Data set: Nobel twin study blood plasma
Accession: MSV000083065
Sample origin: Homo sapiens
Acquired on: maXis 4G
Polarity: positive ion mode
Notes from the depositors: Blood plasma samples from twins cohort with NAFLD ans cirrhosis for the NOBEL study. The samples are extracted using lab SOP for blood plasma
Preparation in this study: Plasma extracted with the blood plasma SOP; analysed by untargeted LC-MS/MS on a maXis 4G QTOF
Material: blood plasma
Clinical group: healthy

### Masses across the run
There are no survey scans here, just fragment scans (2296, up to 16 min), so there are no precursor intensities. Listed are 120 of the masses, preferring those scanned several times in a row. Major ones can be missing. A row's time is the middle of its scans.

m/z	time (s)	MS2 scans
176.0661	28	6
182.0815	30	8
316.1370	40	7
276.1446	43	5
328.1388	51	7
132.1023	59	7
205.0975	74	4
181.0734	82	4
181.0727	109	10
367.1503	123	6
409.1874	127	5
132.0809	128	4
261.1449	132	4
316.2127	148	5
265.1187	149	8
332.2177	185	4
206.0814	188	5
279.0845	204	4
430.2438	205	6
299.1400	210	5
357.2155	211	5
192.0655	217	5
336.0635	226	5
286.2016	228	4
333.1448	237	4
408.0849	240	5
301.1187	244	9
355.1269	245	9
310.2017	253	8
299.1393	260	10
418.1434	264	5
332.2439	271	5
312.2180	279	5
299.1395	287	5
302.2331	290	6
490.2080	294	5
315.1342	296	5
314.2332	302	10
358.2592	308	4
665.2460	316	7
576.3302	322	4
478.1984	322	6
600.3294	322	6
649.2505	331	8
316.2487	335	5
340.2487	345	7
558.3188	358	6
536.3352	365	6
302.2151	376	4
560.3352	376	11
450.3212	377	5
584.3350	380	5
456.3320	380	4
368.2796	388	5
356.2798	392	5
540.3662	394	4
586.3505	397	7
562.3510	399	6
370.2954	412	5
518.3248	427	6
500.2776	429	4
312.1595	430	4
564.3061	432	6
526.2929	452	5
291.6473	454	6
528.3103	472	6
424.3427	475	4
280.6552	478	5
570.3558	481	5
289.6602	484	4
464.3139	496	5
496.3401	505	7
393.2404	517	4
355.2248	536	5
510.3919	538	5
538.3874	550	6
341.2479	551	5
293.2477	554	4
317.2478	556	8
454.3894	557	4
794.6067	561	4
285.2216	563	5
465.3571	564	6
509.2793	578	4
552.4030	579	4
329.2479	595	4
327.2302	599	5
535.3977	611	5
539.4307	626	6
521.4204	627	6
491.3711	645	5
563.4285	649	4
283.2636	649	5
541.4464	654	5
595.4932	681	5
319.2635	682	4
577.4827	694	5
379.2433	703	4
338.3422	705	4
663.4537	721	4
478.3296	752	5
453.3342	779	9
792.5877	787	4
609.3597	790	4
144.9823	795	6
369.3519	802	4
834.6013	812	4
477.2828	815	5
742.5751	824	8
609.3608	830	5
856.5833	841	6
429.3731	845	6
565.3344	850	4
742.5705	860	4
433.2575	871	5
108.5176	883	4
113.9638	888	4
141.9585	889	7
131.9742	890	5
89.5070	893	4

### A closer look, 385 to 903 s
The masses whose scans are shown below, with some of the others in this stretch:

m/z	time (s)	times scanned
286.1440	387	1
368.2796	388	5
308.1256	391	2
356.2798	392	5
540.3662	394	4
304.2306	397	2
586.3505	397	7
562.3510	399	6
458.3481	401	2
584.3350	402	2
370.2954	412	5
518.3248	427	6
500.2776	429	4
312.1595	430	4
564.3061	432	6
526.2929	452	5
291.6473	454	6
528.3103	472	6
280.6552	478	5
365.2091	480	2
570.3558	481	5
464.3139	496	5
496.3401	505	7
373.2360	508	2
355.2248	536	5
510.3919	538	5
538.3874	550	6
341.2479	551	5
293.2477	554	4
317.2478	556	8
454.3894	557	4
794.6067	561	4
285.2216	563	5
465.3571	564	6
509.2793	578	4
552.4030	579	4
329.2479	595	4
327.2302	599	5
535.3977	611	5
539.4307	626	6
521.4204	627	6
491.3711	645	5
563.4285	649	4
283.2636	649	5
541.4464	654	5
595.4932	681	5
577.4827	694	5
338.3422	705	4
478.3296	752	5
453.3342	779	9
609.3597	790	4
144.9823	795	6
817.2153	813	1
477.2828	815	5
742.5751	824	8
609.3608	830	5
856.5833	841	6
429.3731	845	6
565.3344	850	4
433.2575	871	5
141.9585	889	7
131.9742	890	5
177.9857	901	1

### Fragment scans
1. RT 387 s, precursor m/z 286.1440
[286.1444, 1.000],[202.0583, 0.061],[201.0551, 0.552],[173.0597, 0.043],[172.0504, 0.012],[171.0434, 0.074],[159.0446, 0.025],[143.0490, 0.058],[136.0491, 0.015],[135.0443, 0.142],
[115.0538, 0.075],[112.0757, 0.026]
Level 2: Piperine | C17H19NO3 | [M+H]+ | O=C(C=CC=Cc1ccc2c(c1)OCO2)N1CCCCC1. (Alkaloids and derivatives).
Peak assignments: 112.0757 = C6H10NO+ from *C(=O)N1CCCCC1; 115.0538 = C9H7+; 135.0443 = C8H7O2+; 143.0490 = C10H7O+; 159.0446 = C10H7O2+; 171.0434 = C11H7O2+; 173.0597 = C11H9O2+ from *C=CC=Cc1ccc2c(c1)OCO2; 201.0551 = C12H9O3+ from *C(=O)C=CC=Cc1ccc2c(c1)OCO2; 286.1444 = C17H20NO3+ (precursor)

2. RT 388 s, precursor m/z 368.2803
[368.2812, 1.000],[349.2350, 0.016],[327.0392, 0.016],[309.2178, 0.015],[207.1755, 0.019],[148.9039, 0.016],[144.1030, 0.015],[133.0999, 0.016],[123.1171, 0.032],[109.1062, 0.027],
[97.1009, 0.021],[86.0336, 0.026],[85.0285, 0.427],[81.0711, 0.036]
Ion formula C21H38NO4+; adduct and structure open. A better scan would help confirm this. Confidence 0.96.
Peak assignments: 85.0285 = C4H5O2+; 97.1009 = C7H13+; 123.1171 = C9H15+; 368.2812 = C21H38NO4+ (precursor)

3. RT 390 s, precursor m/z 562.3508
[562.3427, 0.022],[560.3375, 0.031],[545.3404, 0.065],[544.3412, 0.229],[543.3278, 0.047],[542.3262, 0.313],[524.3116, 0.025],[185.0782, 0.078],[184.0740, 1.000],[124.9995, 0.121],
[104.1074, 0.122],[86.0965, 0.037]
Probably PC 20:2, C28H52NO8P, as [M+H]+. Confidence 0.78.
Peak assignments: 104.1074 = C5H14NO+; 124.9995 = C2H6O4P+; 184.0740 = C5H15NO4P+; 544.3412 = C28H51NO7P+

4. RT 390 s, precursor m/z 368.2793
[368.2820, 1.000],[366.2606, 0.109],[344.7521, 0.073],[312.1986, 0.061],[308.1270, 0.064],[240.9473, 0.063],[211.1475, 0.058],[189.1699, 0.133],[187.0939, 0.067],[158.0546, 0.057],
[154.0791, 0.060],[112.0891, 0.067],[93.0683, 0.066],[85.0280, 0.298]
Best ion formula, uncertain: C21H38NO4+.

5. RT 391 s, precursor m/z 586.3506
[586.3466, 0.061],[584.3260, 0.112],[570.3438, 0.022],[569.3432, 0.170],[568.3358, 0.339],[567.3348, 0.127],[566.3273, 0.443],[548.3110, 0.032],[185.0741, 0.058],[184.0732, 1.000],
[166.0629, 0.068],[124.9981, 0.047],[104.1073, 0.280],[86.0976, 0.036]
Tentatively the lipid PC 22:4 (C30H52NO8P, [M+H]+). A better scan would help confirm this. Confidence 0.69.
Peak assignments: 104.1073 = C5H14NO+; 166.0629 = C5H13NO3P+; 184.0732 = C5H15NO4P+; 586.3466 = C30H53NO8P+ (precursor)

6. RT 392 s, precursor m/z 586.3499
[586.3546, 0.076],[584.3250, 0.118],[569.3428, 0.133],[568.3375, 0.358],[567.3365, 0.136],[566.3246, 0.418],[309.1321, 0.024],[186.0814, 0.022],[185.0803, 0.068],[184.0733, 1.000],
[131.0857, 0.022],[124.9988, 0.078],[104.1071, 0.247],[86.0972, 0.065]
C30H53NO8P+; most likely C30H52NO8P as [M+H]+. No structure assigned. Confidence 0.89. Likely class: Glycerophospholipids.
Peak assignments: 86.0972 = C5H12N+; 104.1071 = C5H14NO+; 184.0733 = C5H15NO4P+; 185.0803 = C9H13O4+; 586.3546 = C30H53NO8P+ (precursor)

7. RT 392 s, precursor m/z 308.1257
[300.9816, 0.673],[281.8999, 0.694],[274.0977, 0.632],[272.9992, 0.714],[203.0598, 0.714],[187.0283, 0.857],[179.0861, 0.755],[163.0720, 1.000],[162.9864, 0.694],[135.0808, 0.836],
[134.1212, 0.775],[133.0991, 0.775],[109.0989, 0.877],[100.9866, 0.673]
Elutes with scan 1, and together they fit one molecule, C17H19NO3, as [M+H]+ there and [M+Na]+ here. Going by this scan only: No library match. No formula scored well. Low-mass fragments fit 135.0808 C9H11O+.

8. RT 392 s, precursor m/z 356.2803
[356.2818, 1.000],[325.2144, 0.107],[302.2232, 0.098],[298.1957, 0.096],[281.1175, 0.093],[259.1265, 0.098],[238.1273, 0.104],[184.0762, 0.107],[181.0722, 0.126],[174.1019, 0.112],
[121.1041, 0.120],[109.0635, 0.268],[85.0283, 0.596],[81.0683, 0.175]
Best ion formula, uncertain: C20H38NO4+.

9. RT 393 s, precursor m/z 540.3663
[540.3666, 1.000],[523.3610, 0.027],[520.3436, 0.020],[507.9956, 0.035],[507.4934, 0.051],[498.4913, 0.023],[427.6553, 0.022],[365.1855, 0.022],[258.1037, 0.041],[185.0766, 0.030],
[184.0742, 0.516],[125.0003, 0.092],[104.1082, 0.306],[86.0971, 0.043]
Ion formula C26H55NO8P+; adduct and structure open. A better scan would help confirm this. Confidence 0.96.
Peak assignments: 86.0971 = C5H12N+; 125.0003 = C2H6O4P+; 184.0742 = C5H15NO4P+; 540.3666 = C26H55NO8P+ (precursor)

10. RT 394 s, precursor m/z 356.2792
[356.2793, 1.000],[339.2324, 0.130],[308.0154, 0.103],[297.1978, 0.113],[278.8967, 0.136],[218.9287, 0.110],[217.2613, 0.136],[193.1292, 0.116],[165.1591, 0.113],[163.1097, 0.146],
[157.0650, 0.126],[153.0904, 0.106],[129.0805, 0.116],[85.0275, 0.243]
Ion formula C20H38NO4+; adduct and structure open. A better scan would help confirm this.

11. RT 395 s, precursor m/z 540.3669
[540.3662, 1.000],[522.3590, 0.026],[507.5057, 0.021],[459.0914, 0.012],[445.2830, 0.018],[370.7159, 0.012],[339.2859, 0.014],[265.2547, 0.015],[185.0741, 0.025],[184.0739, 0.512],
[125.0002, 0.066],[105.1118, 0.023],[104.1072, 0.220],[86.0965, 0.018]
C26H55NO8P+; most likely C26H54NO8P as [M+H]+. No structure assigned. Confidence 0.86. Likely class: Glycerophospholipids.
Peak assignments: 104.1072 = C5H14NO+; 125.0002 = C2H6O4P+; 184.0739 = C5H15NO4P+; 540.3662 = C26H55NO8P+ (precursor)

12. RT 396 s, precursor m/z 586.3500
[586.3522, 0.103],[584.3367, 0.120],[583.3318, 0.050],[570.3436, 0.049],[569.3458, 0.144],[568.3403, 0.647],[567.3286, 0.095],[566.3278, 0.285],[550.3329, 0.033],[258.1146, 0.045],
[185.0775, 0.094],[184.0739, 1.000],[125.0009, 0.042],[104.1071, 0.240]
C30H53NO8P+; most likely C30H52NO8P as [M+H]+. No structure assigned. Confidence 0.90. Likely class: Glycerophospholipids.
Peak assignments: 104.1071 = C5H14NO+; 125.0009 = C2H6O4P+; 184.0739 = C5H15NO4P+; 568.3403 = C30H51NO7P+; 586.3522 = C30H53NO8P+ (precursor)

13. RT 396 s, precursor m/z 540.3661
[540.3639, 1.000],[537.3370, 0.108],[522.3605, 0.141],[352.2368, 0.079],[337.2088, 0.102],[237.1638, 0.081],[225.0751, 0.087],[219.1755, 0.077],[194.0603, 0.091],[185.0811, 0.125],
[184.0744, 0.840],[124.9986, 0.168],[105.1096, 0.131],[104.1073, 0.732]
Best ion formula, uncertain: C26H55NO8P+. Confidence 0.80. Likely class: Glycerophospholipids.
Peak assignments: 104.1073 = C5H14NO+; 184.0744 = C5H15NO4P+; 185.0811 = C9H13O4+; 225.0751 = C11H13O5+; 237.1638 = C18H21+; 540.3639 = C26H55NO8P+ (precursor)

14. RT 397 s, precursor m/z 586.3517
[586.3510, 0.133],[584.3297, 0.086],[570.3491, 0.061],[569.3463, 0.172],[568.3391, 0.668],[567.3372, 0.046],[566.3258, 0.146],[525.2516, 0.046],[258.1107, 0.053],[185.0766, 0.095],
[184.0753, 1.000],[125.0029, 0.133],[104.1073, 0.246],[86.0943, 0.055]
C30H53NO8P+; most likely C30H52NO8P as [M+H]+. No structure assigned. Confidence 0.88. Likely class: Glycerophospholipids.
Peak assignments: 104.1073 = C5H14NO+; 184.0753 = C12H10NO+; 258.1107 = C8H21NO6P+; 568.3391 = C30H51NO7P+; 569.3463 = C30H52NO7P+•; 586.3510 = C30H53NO8P+ (precursor)

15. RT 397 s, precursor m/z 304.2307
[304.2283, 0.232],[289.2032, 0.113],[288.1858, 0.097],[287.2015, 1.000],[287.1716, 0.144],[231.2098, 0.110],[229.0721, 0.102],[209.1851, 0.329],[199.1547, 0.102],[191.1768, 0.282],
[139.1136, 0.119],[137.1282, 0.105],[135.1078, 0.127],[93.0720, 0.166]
Best ion formula, uncertain: C16H34NO2S+. A better scan would help confirm this. Much of the strong signal is not assigned to this ion.

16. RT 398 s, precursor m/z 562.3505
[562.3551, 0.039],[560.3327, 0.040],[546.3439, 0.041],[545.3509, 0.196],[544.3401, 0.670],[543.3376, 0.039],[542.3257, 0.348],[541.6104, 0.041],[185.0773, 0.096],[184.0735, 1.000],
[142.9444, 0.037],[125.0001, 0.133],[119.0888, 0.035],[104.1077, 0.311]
Probably PC 20:2, C28H52NO8P, as [M+H]+. Confidence 0.76.
Peak assignments: 104.1077 = C5H14NO+; 125.0001 = C2H6O4P+; 184.0735 = C5H15NO4P+; 544.3401 = C28H51NO7P+; 562.3551 = C28H53NO8P+ (precursor)

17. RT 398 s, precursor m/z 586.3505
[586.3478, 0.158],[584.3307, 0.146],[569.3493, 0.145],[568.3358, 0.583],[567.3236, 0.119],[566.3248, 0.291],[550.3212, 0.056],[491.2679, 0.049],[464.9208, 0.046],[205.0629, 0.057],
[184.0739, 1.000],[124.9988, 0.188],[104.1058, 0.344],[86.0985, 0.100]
Ion formula C30H53NO8P+; adduct and structure open. A better scan would help confirm this.

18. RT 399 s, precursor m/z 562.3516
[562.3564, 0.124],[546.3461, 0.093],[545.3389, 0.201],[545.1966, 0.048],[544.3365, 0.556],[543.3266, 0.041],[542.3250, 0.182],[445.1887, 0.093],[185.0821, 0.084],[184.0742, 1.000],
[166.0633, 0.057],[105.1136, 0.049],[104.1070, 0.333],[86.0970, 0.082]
Tentatively the lipid PC 20:2 (C28H52NO8P, [M+H]+). A better scan would help confirm this. Confidence 0.69.
Peak assignments: 86.0970 = C5H12N+; 104.1070 = C5H14NO+; 166.0633 = C5H13NO3P+; 184.0742 = C5H15NO4P+; 562.3564 = C28H53NO8P+ (precursor)

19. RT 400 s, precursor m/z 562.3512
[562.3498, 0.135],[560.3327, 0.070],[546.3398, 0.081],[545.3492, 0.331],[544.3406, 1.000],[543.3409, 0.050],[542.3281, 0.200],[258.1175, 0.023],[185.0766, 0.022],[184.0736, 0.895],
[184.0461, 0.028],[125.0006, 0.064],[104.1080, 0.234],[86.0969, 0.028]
Probably PC 20:2, C28H52NO8P, as [M+H]+. Confidence 0.78.
Peak assignments: 104.1080 = C5H14NO+; 125.0006 = C2H6O4P+; 184.0736 = C5H15NO4P+; 544.3406 = C28H51NO7P+; 545.3492 = C28H52NO7P+•; 562.3498 = C28H53NO8P+ (precursor)

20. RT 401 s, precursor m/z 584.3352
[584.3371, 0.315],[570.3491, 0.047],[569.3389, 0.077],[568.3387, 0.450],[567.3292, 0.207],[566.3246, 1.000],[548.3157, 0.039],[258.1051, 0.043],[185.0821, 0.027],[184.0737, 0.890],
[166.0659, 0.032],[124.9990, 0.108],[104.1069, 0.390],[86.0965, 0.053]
Elutes with scan 3, and the two masses fit one molecule, C28H52NO8P, as [M+H]+ there and [M+Na]+ here. From this scan alone: C30H51NO8P+; most likely C30H50NO8P as [M+H]+. No structure assigned. Confidence 0.93. Likely class: Glycerophospholipids.
Peak assignments: 86.0965 = C5H12N+; 104.1069 = C5H14NO+; 124.9990 = C2H6O4P+; 184.0737 = C5H15NO4P+; 566.3246 = C30H49NO7P+; 584.3371 = C30H51NO8P+ (precursor)

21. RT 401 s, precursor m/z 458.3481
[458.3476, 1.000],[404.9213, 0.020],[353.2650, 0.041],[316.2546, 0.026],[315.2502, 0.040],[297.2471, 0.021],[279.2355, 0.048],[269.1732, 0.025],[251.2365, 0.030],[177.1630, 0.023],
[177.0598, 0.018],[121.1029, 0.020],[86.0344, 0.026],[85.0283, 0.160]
Best ion formula, uncertain: C25H48NO6+.

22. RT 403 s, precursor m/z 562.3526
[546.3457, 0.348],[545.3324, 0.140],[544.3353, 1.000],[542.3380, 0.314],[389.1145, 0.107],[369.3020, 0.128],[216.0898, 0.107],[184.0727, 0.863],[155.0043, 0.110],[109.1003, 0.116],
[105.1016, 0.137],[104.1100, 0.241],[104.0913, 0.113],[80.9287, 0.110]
Best ion formula, uncertain: C28H53NO8P+. A better scan would help confirm this.

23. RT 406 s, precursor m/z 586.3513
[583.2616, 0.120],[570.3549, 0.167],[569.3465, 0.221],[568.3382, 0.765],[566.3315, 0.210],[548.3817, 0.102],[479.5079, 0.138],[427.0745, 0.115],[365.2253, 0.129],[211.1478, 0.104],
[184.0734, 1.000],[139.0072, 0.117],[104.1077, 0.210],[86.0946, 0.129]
C30H53NO8P+; most likely C30H52NO8P as [M+H]+. No structure assigned. Confidence 0.74. Likely class: Glycerophospholipids.
Peak assignments: 104.1077 = C5H14NO+; 184.0734 = C5H15NO4P+; 211.1478 = C16H19+; 365.2253 = C21H34O3P+; 568.3382 = C30H51NO7P+; 569.3465 = C30H52NO7P+•

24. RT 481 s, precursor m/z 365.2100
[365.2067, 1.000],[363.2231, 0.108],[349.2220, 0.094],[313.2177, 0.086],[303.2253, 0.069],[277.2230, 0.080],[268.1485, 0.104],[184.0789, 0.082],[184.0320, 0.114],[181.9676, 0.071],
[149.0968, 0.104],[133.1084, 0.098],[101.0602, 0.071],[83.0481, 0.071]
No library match. No formula scored well. Low-mass fragments fit 101.0602 C5H9O2+.

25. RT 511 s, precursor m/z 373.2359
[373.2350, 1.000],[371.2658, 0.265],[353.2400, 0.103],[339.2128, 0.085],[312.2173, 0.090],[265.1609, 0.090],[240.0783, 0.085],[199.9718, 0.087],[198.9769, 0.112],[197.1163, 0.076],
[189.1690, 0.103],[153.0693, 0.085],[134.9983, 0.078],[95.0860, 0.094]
Best ion formula, uncertain: C21H34NaO4+. A better scan would help confirm this.

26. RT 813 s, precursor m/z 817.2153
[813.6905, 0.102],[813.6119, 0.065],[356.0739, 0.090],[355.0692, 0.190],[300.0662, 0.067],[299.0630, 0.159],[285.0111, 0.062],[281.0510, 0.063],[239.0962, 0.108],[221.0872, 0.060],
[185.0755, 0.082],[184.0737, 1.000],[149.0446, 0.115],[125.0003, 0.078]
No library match. No formula scored well. Low-mass fragments fit 149.0446 C5H9O5+.

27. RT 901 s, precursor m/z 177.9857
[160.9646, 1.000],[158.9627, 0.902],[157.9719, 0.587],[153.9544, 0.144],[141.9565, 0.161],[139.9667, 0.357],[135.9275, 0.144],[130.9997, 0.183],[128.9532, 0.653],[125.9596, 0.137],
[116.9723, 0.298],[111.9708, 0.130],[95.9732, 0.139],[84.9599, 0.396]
Likely inorganic or metal-containing ion. Confidence 0.65.

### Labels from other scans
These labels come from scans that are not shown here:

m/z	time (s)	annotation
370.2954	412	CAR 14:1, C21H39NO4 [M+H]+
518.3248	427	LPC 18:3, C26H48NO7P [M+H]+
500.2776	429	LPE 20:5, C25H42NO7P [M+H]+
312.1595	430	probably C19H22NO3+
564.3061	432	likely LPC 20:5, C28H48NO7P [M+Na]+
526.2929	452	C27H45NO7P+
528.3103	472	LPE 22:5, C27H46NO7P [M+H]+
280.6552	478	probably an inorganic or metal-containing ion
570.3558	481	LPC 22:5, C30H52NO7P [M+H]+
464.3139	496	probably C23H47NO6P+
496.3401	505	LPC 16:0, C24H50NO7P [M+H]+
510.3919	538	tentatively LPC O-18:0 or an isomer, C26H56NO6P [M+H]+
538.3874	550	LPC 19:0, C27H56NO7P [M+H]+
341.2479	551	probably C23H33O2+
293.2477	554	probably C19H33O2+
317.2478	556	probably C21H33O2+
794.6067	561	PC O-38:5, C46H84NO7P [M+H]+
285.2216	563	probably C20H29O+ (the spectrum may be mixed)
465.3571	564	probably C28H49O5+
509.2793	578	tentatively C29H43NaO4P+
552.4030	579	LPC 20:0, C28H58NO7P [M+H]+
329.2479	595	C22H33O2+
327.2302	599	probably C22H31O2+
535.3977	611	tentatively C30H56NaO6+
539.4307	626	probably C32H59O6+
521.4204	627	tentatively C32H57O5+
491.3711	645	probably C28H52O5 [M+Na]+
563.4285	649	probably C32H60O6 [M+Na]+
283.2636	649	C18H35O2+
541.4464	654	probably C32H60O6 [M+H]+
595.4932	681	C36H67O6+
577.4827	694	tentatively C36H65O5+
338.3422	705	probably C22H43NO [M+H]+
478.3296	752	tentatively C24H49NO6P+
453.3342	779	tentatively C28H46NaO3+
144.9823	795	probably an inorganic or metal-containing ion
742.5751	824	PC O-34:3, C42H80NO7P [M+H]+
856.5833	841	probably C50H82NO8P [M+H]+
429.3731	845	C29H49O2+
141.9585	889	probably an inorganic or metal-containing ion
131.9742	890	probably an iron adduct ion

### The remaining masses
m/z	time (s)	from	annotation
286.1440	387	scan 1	putatively Piperine, C17H19NO3 [M+H]+
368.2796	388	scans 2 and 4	probably C21H38NO4+
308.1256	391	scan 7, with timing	probably [M+Na]+ of the molecule that gives 286.1440 (putatively Piperine)
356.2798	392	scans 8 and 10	tentatively C20H38NO4+
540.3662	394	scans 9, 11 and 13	probably C26H54NO8P [M+H]+
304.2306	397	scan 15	tentatively C16H34NO2S+ (the spectrum may be mixed)
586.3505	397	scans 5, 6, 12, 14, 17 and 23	tentatively PC 22:4, C30H52NO8P [M+H]+
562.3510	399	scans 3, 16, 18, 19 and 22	likely PC 20:2, C28H52NO8P [M+H]+
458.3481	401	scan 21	tentatively C25H48NO6+
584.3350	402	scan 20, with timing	probably C30H50NO8P [M+H]+, though it may just be [M+Na]+ of the molecule that gives 562.3510 (likely PC 20:2)
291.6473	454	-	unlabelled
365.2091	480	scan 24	unlabelled
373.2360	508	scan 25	tentatively C21H34NaO4+
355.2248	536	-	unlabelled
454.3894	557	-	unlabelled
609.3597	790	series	likely an ethoxylated polymer, one of a series 44.026 Da apart in neutral mass
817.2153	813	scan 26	unlabelled
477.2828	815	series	likely an ethoxylated polymer, one of a series 44.026 Da apart in neutral mass
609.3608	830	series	likely an ethoxylated polymer, one of a series 44.026 Da apart in neutral mass
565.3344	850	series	likely an ethoxylated polymer, one of a series 44.026 Da apart in neutral mass
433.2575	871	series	likely an ethoxylated polymer, one of a series 44.026 Da apart in neutral mass
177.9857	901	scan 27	probably an inorganic or metal-containing ion

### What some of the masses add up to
- At 387 s, 2 masses probably come from one molecule, putatively Piperine (C17H19NO3): 286.1440 [M+H]+ and 308.1256 [M+Na]+.